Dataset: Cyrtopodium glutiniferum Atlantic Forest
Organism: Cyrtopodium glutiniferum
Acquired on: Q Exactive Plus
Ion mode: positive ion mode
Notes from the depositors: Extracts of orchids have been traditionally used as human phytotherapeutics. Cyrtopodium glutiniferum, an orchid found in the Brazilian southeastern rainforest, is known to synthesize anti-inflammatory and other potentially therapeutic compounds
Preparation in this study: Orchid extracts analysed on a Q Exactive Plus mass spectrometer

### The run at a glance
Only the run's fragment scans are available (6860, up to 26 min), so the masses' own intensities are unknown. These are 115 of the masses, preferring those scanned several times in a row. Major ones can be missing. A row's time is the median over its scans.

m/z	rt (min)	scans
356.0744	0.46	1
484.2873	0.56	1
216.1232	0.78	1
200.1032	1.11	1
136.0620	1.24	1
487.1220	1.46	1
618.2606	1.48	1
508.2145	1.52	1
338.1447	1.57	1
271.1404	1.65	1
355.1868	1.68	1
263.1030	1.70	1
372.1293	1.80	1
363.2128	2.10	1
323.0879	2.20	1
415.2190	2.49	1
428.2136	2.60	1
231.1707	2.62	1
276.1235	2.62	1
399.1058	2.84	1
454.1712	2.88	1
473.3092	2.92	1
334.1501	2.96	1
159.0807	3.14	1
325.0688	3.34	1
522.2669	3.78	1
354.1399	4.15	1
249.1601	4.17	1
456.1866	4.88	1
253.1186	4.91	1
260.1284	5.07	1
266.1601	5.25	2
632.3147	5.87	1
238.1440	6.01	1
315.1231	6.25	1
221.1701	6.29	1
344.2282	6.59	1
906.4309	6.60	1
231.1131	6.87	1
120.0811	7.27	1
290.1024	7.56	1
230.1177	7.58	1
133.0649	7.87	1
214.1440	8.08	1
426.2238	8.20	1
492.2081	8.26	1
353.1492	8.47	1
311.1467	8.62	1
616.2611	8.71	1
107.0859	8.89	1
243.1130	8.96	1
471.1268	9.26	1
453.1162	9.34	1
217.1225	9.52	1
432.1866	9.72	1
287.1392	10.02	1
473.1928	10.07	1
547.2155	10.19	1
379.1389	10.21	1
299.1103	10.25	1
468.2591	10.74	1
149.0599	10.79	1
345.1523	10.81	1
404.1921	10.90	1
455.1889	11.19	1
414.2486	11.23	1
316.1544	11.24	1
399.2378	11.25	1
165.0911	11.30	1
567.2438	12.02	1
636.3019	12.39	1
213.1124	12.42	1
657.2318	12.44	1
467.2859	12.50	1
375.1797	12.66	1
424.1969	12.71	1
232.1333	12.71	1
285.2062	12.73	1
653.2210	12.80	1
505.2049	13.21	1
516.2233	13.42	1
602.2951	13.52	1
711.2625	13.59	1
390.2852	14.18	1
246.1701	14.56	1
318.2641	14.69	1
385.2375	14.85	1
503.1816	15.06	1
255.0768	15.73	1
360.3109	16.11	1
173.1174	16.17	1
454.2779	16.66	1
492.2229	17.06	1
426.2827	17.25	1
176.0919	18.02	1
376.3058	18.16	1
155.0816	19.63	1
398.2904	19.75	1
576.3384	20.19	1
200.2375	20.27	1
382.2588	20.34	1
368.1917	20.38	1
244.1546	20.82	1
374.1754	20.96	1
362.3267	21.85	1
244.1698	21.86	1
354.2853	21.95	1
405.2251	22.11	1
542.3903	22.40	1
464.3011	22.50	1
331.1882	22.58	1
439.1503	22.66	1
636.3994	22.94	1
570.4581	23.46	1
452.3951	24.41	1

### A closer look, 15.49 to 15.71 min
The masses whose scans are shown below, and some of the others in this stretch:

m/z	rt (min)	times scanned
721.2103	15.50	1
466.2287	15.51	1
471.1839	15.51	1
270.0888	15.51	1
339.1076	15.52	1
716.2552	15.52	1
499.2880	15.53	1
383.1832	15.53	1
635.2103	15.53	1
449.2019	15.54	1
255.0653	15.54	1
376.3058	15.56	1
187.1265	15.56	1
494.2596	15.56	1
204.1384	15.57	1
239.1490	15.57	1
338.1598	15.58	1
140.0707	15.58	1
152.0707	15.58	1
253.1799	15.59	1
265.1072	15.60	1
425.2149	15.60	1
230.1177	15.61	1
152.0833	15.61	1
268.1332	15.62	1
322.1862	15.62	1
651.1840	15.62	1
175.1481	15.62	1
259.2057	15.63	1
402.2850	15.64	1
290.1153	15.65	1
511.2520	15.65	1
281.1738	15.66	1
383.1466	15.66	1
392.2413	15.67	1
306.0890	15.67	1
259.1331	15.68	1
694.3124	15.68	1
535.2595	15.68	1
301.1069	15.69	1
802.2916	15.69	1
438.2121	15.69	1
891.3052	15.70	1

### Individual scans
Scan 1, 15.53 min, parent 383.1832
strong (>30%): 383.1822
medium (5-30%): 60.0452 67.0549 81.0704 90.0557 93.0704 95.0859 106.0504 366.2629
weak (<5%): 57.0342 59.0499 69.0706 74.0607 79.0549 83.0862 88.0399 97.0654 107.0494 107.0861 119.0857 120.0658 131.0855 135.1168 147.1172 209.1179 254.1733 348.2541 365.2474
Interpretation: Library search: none. No confident formula. Low-mass fragments fit 147.1172 C11H15+, 120.0658 C4H10NO3+, 119.0857 C9H11+, 107.0861 C8H11+, 107.0494 C7H7O+, 106.0504 C3H8NO3+, 97.0654 C6H9O+, 95.0859 C7H11+, 93.0704 C7H9+, 90.0557 C3H8NO2+, 88.0399 C3H6NO2+, 83.0862 C6H11+, 81.0704 C6H9+, 79.0549 C6H7+, 74.0607 C3H8NO+, 69.0706 C5H9+, 67.0549 C5H7+, 57.0342 C3H5O+.

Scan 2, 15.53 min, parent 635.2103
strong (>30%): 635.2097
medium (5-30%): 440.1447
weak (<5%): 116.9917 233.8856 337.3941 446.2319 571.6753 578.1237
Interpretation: Ion formula probably C32H36NaO12+.

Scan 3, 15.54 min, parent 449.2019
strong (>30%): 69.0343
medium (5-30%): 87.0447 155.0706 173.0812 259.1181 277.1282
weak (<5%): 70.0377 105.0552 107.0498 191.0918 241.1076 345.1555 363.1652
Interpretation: Likely CC(O)CC(=O)OC(C)CC(=O)OC(C)CC(=O)OC(C)CC(=O)OC(C)CC(=O)O (C20H32O11, [M+H]+).
Assigned peaks:
259.1181: C12H19O6+ (C8H14O5 lost)
191.0918: C8H15O5+
173.0812: C8H13O4+
155.0706: C8H11O3+
105.0552: C4H9O3+
87.0447: C4H7O2+
69.0343: C4H5O+
Candidates for C20H32O11 [M+H]+, with the chance of each:
0.76 CC(O)CC(=O)OC(C)CC(=O)OC(C)CC(=O)OC(C)CC(=O)OC(C)CC(=O)O
0.24 none of these

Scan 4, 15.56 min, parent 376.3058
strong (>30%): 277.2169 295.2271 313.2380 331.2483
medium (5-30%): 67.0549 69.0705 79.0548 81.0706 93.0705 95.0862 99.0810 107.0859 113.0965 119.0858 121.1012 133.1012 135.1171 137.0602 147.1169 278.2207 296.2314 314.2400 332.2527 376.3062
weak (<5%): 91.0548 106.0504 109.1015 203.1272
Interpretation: Ion formula probably C20H42NO5+.
Assigned peaks:
376.3062: precursor
331.2483: C18H35O5+ (C2H7N lost)
313.2380: C18H33O4+
295.2271: C18H31O3+
277.2169: C18H29O2+
147.1169: C11H15+
137.0602: C8H9O2+
135.1171: C10H15+
133.1012: C10H13+
121.1012: C9H13+
119.0858: C9H11+
113.0965: C7H13O+
109.1015: C8H13+
107.0859: C8H11+
99.0810: C6H11O+
95.0862: C7H11+
93.0705: C7H9+
91.0548: C7H7+
81.0706: C6H9+
79.0548: C6H7+
69.0705: C5H9+
67.0549: C5H7+

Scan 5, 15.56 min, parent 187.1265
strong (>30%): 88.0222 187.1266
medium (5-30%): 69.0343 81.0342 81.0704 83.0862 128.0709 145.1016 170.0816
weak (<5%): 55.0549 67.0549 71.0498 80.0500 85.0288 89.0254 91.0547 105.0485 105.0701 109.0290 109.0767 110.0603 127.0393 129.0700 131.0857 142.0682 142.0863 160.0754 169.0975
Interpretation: Tentatively 3-cyclohexyl-1,1-dimethylthiourea, CN(C)C(=S)NC1CCCCC1 or a related isomer (C9H18N2S, [M+H]+).
Assigned peaks:
187.1266: precursor
105.0485: C3H9N2S+ (C6H10 lost)
88.0222: C3H6NS+ (C6H13N lost)
83.0862: C6H11+ (C3H8N2S lost)
81.0704: C6H9+ (C3H10N2S lost)
80.0500: C5H6N+
55.0549: C4H7+ (C5H12N2S lost)
Candidates for C9H18N2S [M+H]+, with the chance of each:
0.34 3-cyclohexyl-1,1-dimethylthiourea, CN(C)C(=S)NC1CCCCC1
0.66 none of these

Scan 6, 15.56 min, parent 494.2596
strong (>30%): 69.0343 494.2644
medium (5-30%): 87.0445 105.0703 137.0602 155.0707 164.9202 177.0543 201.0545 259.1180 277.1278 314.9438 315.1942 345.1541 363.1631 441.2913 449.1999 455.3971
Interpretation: Ion formula probably C22H40NO11+. A better scan would help confirm this.

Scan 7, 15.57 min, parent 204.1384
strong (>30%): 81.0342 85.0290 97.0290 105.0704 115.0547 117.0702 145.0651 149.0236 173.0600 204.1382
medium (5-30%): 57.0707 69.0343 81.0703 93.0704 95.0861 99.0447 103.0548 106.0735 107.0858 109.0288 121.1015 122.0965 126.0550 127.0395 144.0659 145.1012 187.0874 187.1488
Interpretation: Ion C13H18NO+, likely [M+H]+ of C13H17NO; structure open.
Assigned peaks:
204.1382: precursor
145.1012: C11H13+ (C2H5NO lost)
145.0651: C10H9O+ (C3H9N lost)
122.0965: C8H12N+ (C5H6O lost)
121.1015: C9H13+ (C4H5NO lost)
117.0702: C9H9+ (C4H9NO lost)
115.0547: C9H7+ (C4H11NO lost)
107.0858: C8H11+ (C5H7NO lost)
105.0704: C8H9+ (C5H9NO lost)
103.0548: C8H7+ (C5H11NO lost)
95.0861: C7H11+ (C6H7NO lost)
93.0704: C7H9+ (C6H9NO lost)
81.0703: C6H9+ (C7H9NO lost)
81.0342: C5H5O+ (C8H13N lost)
69.0343: C4H5O+ (C9H13N lost)
57.0707: C4H9+ (C9H9NO lost)

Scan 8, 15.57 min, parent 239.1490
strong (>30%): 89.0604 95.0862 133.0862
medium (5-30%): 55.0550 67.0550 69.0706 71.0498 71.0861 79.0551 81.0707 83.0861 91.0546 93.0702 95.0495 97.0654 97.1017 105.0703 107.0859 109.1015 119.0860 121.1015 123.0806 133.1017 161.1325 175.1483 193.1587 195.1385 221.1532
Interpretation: Ion formula probably C10H23O6+.
Assigned peaks:
133.0862: C6H13O3+ (C4H10O3 lost)
123.0806: C8H11O+
121.1015: C9H13+
119.0860: C9H11+
109.1015: C8H13+
107.0859: C8H11+
105.0703: C8H9+
97.1017: C7H13+
97.0654: C6H9O+
95.0862: C7H11+
95.0495: C6H7O+
93.0702: C7H9+
91.0546: C7H7+
89.0604: C4H9O2+ (C6H14O4 lost)
83.0861: C6H11+
81.0707: C6H9+
79.0551: C6H7+
71.0861: C5H11+ (C5H12O6 lost)
71.0498: C4H7O+
69.0706: C5H9+
67.0550: C5H7+
55.0550: C4H7+

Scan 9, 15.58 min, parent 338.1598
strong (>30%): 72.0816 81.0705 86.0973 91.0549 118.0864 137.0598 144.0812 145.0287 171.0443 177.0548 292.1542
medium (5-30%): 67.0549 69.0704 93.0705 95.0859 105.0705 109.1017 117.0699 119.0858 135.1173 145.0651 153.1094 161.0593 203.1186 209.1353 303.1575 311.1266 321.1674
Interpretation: Ion C17H24NO6+, likely [M+H]+ of C17H23NO6; structure open.
Assigned peaks:
177.0548: C10H9O3+ (C7H15NO3 lost)
171.0443: C11H7O2+
145.0651: C10H9O+ (C7H15NO5 lost)
145.0287: C9H5O2+ (C8H19NO4 lost)
144.0812: C10H10N+ (C7H14O6 lost)
137.0598: C8H9O2+
135.1173: C10H15+
119.0858: C9H11+
118.0864: C5H12NO2+
117.0699: C9H9+
109.1017: C8H13+
105.0705: C8H9+
95.0859: C7H11+
93.0705: C7H9+
91.0549: C7H7+
86.0973: C5H12N+
81.0705: C6H9+
72.0816: C4H10N+
69.0704: C5H9+
67.0549: C5H7+

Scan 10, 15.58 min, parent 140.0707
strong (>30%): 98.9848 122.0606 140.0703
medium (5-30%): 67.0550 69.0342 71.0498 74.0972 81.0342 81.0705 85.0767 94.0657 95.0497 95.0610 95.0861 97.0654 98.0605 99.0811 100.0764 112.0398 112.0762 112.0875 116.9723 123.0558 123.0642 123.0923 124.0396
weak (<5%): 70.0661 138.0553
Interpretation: Composition C7H10NO2+; not identified further.

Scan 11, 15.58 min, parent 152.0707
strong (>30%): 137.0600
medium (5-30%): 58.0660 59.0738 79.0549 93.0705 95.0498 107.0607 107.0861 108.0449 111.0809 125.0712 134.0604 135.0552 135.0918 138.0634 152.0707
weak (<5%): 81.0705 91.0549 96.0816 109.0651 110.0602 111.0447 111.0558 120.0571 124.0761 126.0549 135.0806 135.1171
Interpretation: Composition C8H10NO2+; not identified further. May be an in-source fragment.

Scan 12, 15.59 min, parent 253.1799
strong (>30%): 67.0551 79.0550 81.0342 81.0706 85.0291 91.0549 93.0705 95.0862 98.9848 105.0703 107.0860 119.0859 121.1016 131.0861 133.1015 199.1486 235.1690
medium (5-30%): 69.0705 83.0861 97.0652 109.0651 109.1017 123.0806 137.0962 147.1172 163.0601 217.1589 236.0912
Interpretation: Best formula C15H24O3 as [M+H]+; not identified further.
Assigned peaks:
217.1589: C15H21O+ (2 H2O lost)
199.1486: C15H19+ (3 H2O lost)
147.1172: C11H15+ (C4H10O3 lost)
137.0962: C9H13O+ (C6H12O2 lost)
133.1015: C10H13+ (C5H12O3 lost)
131.0861: C10H11+
123.0806: C8H11O+ (C7H14O2 lost)
121.1016: C9H13+ (C6H12O3 lost)
119.0859: C9H11+ (C6H14O3 lost)
109.1017: C8H13+ (C7H12O3 lost)
109.0651: C7H9O+ (C8H16O2 lost)
107.0860: C8H11+ (C7H14O3 lost)
105.0703: C8H9+ (C7H16O3 lost)
97.0652: C6H9O+ (C9H16O2 lost)
95.0862: C7H11+ (C8H14O3 lost)
93.0705: C7H9+ (C8H16O3 lost)
91.0549: C7H7+ (C8H18O3 lost)
85.0291: C4H5O2+ (C11H20O lost)
83.0861: C6H11+ (C9H14O3 lost)
81.0706: C6H9+ (C9H16O3 lost)
81.0342: C5H5O+ (C10H20O2 lost)
79.0550: C6H7+ (C9H18O3 lost)
69.0705: C5H9+ (C10H16O3 lost)
67.0551: C5H7+ (C10H18O3 lost)

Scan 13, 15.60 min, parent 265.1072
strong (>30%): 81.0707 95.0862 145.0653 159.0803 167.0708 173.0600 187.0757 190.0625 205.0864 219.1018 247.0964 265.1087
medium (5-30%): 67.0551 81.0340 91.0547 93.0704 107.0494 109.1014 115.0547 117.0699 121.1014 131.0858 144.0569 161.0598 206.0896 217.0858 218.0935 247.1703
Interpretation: Composition C14H17O5+; not identified further.
Assigned peaks:
265.1087: precursor
219.1018: C13H15O3+ (CH2O2 lost)
205.0864: C12H13O3+ (C2H4O2 lost)
190.0625: C11H10O3+•
187.0757: C12H11O2+ (C2H6O3 lost)
173.0600: C11H9O2+ (C3H8O3 lost)
167.0708: C9H11O3+ (C5H6O2 lost)
161.0598: C10H9O2+ (C4H8O3 lost)
159.0803: C11H11O+ (C3H6O4 lost)
145.0653: C10H9O+ (C4H8O4 lost)
144.0569: C10H8O+•
131.0858: C10H11+ (C4H6O5 lost)
121.1014: C9H13+ (C5H4O5 lost)
117.0699: C9H9+ (C5H8O5 lost)
115.0547: C9H7+ (C5H10O5 lost)
109.1014: C8H13+ (C6H4O5 lost)
107.0494: C7H7O+ (C7H10O4 lost)
95.0862: C7H11+ (C7H6O5 lost)
93.0704: C7H9+ (C7H8O5 lost)
91.0547: C7H7+ (C7H10O5 lost)
81.0707: C6H9+ (C8H8O5 lost)
81.0340: C5H5O+ (C9H12O4 lost)
67.0551: C5H7+ (C9H10O5 lost)

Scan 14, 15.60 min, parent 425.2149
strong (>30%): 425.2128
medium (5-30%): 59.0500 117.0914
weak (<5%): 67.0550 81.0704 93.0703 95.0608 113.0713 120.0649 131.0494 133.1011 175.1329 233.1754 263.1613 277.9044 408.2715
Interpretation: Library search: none. No confident formula. Low-mass fragments fit 131.0494 C9H7O+, 117.0914 C6H13O2+, 113.0713 C5H9N2O+, 95.0608 C5H7N2+.

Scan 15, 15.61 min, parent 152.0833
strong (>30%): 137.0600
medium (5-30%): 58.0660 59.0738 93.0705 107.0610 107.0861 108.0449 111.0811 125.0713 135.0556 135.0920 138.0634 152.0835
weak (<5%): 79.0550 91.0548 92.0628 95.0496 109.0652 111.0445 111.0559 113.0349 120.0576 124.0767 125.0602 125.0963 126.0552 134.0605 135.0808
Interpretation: Ion formula probably C7H10N3O+. Some main peaks are unassigned, so the spectrum may be mixed.

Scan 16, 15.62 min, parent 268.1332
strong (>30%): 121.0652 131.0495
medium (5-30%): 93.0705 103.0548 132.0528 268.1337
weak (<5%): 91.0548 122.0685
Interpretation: Composition C17H18NO2+; not identified further.
Assigned peaks:
268.1337: precursor
131.0495: C9H7O+ (C8H11NO lost)
121.0652: C8H9O+ (C9H9NO lost)
103.0548: C8H7+ (C9H11NO2 lost)
93.0705: C7H9+ (C10H9NO2 lost)

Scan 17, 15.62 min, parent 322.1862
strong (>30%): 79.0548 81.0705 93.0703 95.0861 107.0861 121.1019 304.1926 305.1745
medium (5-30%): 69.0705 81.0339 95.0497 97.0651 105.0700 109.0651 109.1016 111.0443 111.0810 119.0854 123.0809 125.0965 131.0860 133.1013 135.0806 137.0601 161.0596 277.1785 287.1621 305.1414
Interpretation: Ion formula probably C14H28NO7+. The call may need more than this one scan.
Assigned peaks:
161.0596: C10H9O2+
137.0601: C8H9O2+
135.0806: C9H11O+
133.1013: C10H13+
131.0860: C10H11+
125.0965: C8H13O+ (C6H15NO6 lost)
123.0809: C8H11O+
121.1019: C9H13+
119.0854: C9H11+
111.0810: C7H11O+
111.0443: C6H7O2+
109.1016: C8H13+
109.0651: C7H9O+
107.0861: C8H11+
105.0700: C8H9+
97.0651: C6H9O+
95.0861: C7H11+
95.0497: C6H7O+
93.0703: C7H9+
81.0705: C6H9+
81.0339: C5H5O+
79.0548: C6H7+
69.0705: C5H9+

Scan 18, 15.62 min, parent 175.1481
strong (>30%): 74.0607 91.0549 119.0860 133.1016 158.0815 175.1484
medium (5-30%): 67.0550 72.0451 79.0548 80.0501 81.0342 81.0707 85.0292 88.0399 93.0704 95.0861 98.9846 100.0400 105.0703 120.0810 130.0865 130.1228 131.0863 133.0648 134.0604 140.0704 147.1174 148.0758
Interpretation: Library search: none. No confident formula. Precursor loses C2H4 to 147.1174, C3H6 to 133.1016, C4H8 to 119.0860. Low-mass fragments fit 147.1174 C11H15+, 133.1016 C10H13+, 131.0863 C10H11+, 119.0860 C9H11+, 105.0703 C8H9+, 95.0861 C7H11+, 93.0704 C7H9+, 91.0549 C7H7+, 81.0707 C6H9+, 79.0548 C6H7+, 67.0550 C5H7+. Possible markers: 91.0549 (benzyl or tropylium).

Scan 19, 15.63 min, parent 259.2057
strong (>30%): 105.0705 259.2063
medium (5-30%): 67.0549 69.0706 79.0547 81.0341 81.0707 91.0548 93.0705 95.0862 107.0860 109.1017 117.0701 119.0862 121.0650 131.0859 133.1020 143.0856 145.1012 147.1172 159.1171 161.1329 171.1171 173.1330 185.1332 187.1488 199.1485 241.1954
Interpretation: Composition C18H27O+; not identified further.
Assigned peaks:
259.2063: precursor
241.1954: C18H25+ (H2O lost)
199.1485: C15H19+ (C3H8O lost)
187.1488: C14H19+ (C4H8O lost)
185.1332: C14H17+ (C4H10O lost)
173.1330: C13H17+ (C5H10O lost)
171.1171: C13H15+ (C5H12O lost)
161.1329: C12H17+ (C6H10O lost)
159.1171: C12H15+ (C6H12O lost)
147.1172: C11H15+ (C7H12O lost)
145.1012: C11H13+ (C7H14O lost)
143.0856: C11H11+ (C7H16O lost)
133.1020: C10H13+ (C8H14O lost)
131.0859: C10H11+ (C8H16O lost)
121.0650: C8H9O+ (C10H18 lost)
119.0862: C9H11+ (C9H16O lost)
117.0701: C9H9+ (C9H18O lost)
109.1017: C8H13+ (C10H14O lost)
107.0860: C8H11+ (C10H16O lost)
105.0705: C8H9+ (C10H18O lost)
95.0862: C7H11+ (C11H16O lost)
93.0705: C7H9+ (C11H18O lost)
91.0548: C7H7+ (C11H20O lost)
81.0707: C6H9+ (C12H18O lost)
81.0341: C5H5O+ (C13H22 lost)
79.0547: C6H7+ (C12H20O lost)
69.0706: C5H9+ (C13H18O lost)
67.0549: C5H7+ (C13H20O lost)

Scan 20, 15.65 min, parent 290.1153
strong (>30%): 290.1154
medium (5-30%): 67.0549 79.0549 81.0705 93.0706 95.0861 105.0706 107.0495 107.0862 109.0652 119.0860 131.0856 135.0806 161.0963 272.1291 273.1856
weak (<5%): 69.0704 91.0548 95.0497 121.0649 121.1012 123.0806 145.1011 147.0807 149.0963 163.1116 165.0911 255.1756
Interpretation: Composition C17H17NNaO2+; not identified further. This ion alone may not settle the call.
Assigned peaks:
290.1154: precursor
165.0911: C10H13O2+ (C7H4NNa lost)
163.1116: C11H15O+ (C6H2NNaO lost)
161.0963: C11H13O+ (C6H4NNaO lost)
149.0963: C10H13O+ (C7H4NNaO lost)
147.0807: C10H11O+ (C7H6NNaO lost)
145.1011: C11H13+ (C6H4NNaO2 lost)
135.0806: C9H11O+ (C8H6NNaO lost)
131.0856: C10H11+ (C7H6NNaO2 lost)
123.0806: C8H11O+ (C9H6NNaO lost)
121.1012: C9H13+ (C8H4NNaO2 lost)
121.0649: C8H9O+ (C9H8NNaO lost)
119.0860: C9H11+ (C8H6NNaO2 lost)
109.0652: C7H9O+ (C10H8NNaO lost)
107.0862: C8H11+ (C9H6NNaO2 lost)
107.0495: C7H7O+ (C10H10NNaO lost)
105.0706: C8H9+ (C9H8NNaO2 lost)
95.0861: C7H11+ (C10H6NNaO2 lost)
95.0497: C6H7O+ (C11H10NNaO lost)
93.0706: C7H9+ (C10H8NNaO2 lost)
91.0548: C7H7+ (C10H10NNaO2 lost)
81.0705: C6H9+
79.0549: C6H7+
69.0704: C5H9+
67.0549: C5H7+

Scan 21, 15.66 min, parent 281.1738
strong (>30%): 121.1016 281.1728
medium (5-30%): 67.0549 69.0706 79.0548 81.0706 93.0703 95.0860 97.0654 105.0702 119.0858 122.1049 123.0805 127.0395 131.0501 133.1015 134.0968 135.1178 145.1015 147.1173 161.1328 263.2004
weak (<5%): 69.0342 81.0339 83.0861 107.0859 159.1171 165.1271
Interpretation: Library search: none. No confident formula. Low-mass fragments fit 161.1328 C12H17+, 159.1171 C12H15+, 147.1173 C11H15+, 145.1015 C11H13+, 135.1178 C10H15+, 134.0968 C9H12N+, 133.1015 C10H13+, 127.0395 C6H7O3+, 123.0805 C8H11O+, 121.1016 C9H13+, 119.0858 C9H11+, 107.0859 C8H11+, 105.0702 C8H9+, 97.0654 C6H9O+, 95.0860 C7H11+, 93.0703 C7H9+, 83.0861 C6H11+, 81.0706 C6H9+, 81.0339 C5H5O+, 79.0548 C6H7+, 69.0706 C5H9+, 69.0342 C4H5O+, 67.0549 C5H7+.

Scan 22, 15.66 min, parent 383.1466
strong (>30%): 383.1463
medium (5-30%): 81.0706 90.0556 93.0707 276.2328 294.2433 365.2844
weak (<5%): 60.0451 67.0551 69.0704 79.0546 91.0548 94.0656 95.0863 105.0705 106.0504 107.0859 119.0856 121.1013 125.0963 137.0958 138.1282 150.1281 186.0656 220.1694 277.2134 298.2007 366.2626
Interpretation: Ion C20H24NaO6+, likely [M+Na]+ of C20H24O6; structure open.

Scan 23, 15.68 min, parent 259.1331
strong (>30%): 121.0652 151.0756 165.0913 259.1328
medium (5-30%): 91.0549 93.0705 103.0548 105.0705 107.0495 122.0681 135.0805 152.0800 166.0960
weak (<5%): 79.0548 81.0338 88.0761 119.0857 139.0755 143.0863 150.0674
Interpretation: Composition C16H19O3+; not identified further.
Assigned peaks:
259.1328: precursor
165.0913: C10H13O2+ (C6H6O lost)
151.0756: C9H11O2+ (C7H8O lost)
139.0755: C8H11O2+ (C8H8O lost)
135.0805: C9H11O+ (C7H8O2 lost)
121.0652: C8H9O+ (C8H10O2 lost)
107.0495: C7H7O+ (C9H12O2 lost)
105.0705: C8H9+ (C8H10O3 lost)
103.0548: C8H7+ (C8H12O3 lost)
93.0705: C7H9+ (C9H10O3 lost)
91.0549: C7H7+ (C9H12O3 lost)
79.0548: C6H7+ (C10H12O3 lost)

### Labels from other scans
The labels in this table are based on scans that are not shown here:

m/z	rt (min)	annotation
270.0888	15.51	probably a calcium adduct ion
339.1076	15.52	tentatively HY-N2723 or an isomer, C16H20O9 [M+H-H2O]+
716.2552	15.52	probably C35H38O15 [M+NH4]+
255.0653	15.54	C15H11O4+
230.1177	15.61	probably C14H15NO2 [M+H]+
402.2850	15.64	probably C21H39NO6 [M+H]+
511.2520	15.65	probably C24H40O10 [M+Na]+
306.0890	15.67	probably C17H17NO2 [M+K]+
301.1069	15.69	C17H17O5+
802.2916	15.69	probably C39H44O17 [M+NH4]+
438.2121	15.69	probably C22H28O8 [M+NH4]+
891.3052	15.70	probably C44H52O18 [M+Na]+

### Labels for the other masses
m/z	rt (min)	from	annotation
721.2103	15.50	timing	probably [M+Na]+ of the molecule that gives 716.2552 (C35H38O15)
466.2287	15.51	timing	probably [M+NH4]+ of the molecule that gives 449.2019 (C20H32O11)
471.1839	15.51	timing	probably [M+Na]+ of the molecule that gives 449.2019 (C20H32O11)
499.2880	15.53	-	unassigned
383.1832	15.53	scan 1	unassigned
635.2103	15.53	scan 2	tentatively C32H36NaO12+
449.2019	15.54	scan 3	likely CC(O)CC(=O)OC(C)CC(=O)OC(C)CC(=O)OC(C)CC(=O)OC(C)CC(=O)O, C20H32O11 [M+H]+
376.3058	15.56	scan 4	tentatively C20H42NO5+
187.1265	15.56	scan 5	tentatively 3-cyclohexyl-1,1-dimethylthiourea or an isomer, C9H18N2S [M+H]+
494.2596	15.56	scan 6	tentatively C22H40NO11+
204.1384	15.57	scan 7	probably C13H17NO [M+H]+
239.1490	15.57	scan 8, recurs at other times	tentatively C10H23O6+ (perhaps background, or a peak's tail)
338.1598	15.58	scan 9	probably C17H23NO6 [M+H]+
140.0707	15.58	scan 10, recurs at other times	probably C7H10NO2+ (perhaps background, or a peak's tail)
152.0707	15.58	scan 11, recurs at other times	probably C8H10NO2+ (perhaps background, or a peak's tail)
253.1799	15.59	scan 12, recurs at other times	probably C15H24O3 [M+H]+ (perhaps background, or a peak's tail)
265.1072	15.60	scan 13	C14H17O5+
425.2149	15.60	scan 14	unassigned
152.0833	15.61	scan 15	tentatively C7H10N3O+ (the spectrum may be mixed)
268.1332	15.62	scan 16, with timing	probably [M+H]+ of the molecule that gives 306.0890 (C17H17NO2)
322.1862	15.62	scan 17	tentatively C14H28NO7+
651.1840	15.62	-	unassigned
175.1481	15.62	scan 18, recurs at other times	unassigned (perhaps background, or a peak's tail)
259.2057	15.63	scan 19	C18H27O+
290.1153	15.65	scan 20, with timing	probably [M+Na]+ of the molecule that gives 306.0890 (C17H17NO2)
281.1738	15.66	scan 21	unassigned
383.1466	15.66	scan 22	probably C20H24O6 [M+Na]+
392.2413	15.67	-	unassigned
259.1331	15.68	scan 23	C16H19O3+
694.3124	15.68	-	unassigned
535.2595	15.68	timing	probably [2M+H]+ of the molecule that gives 306.0890 (C17H17NO2)

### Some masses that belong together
- At 15.52 min, 2 masses probably come from one molecule, C35H38O15: 716.2552 [M+NH4]+ and 721.2103 [M+Na]+.
- At 15.54 min, 3 masses probably come from one molecule, likely CC(O)CC(=O)OC(C)CC(=O)OC(C)CC(=O)OC(C)CC(=O)OC(C)CC(=O)O (C20H32O11): 449.2019 [M+H]+, 471.1839 [M+Na]+ and 466.2287 [M+NH4]+.
- At 15.67 min, 4 masses probably come from one molecule, C17H17NO2: 306.0890 [M+K]+, 268.1332 [M+H]+, 290.1153 [M+Na]+ and 535.2595 [2M+H]+.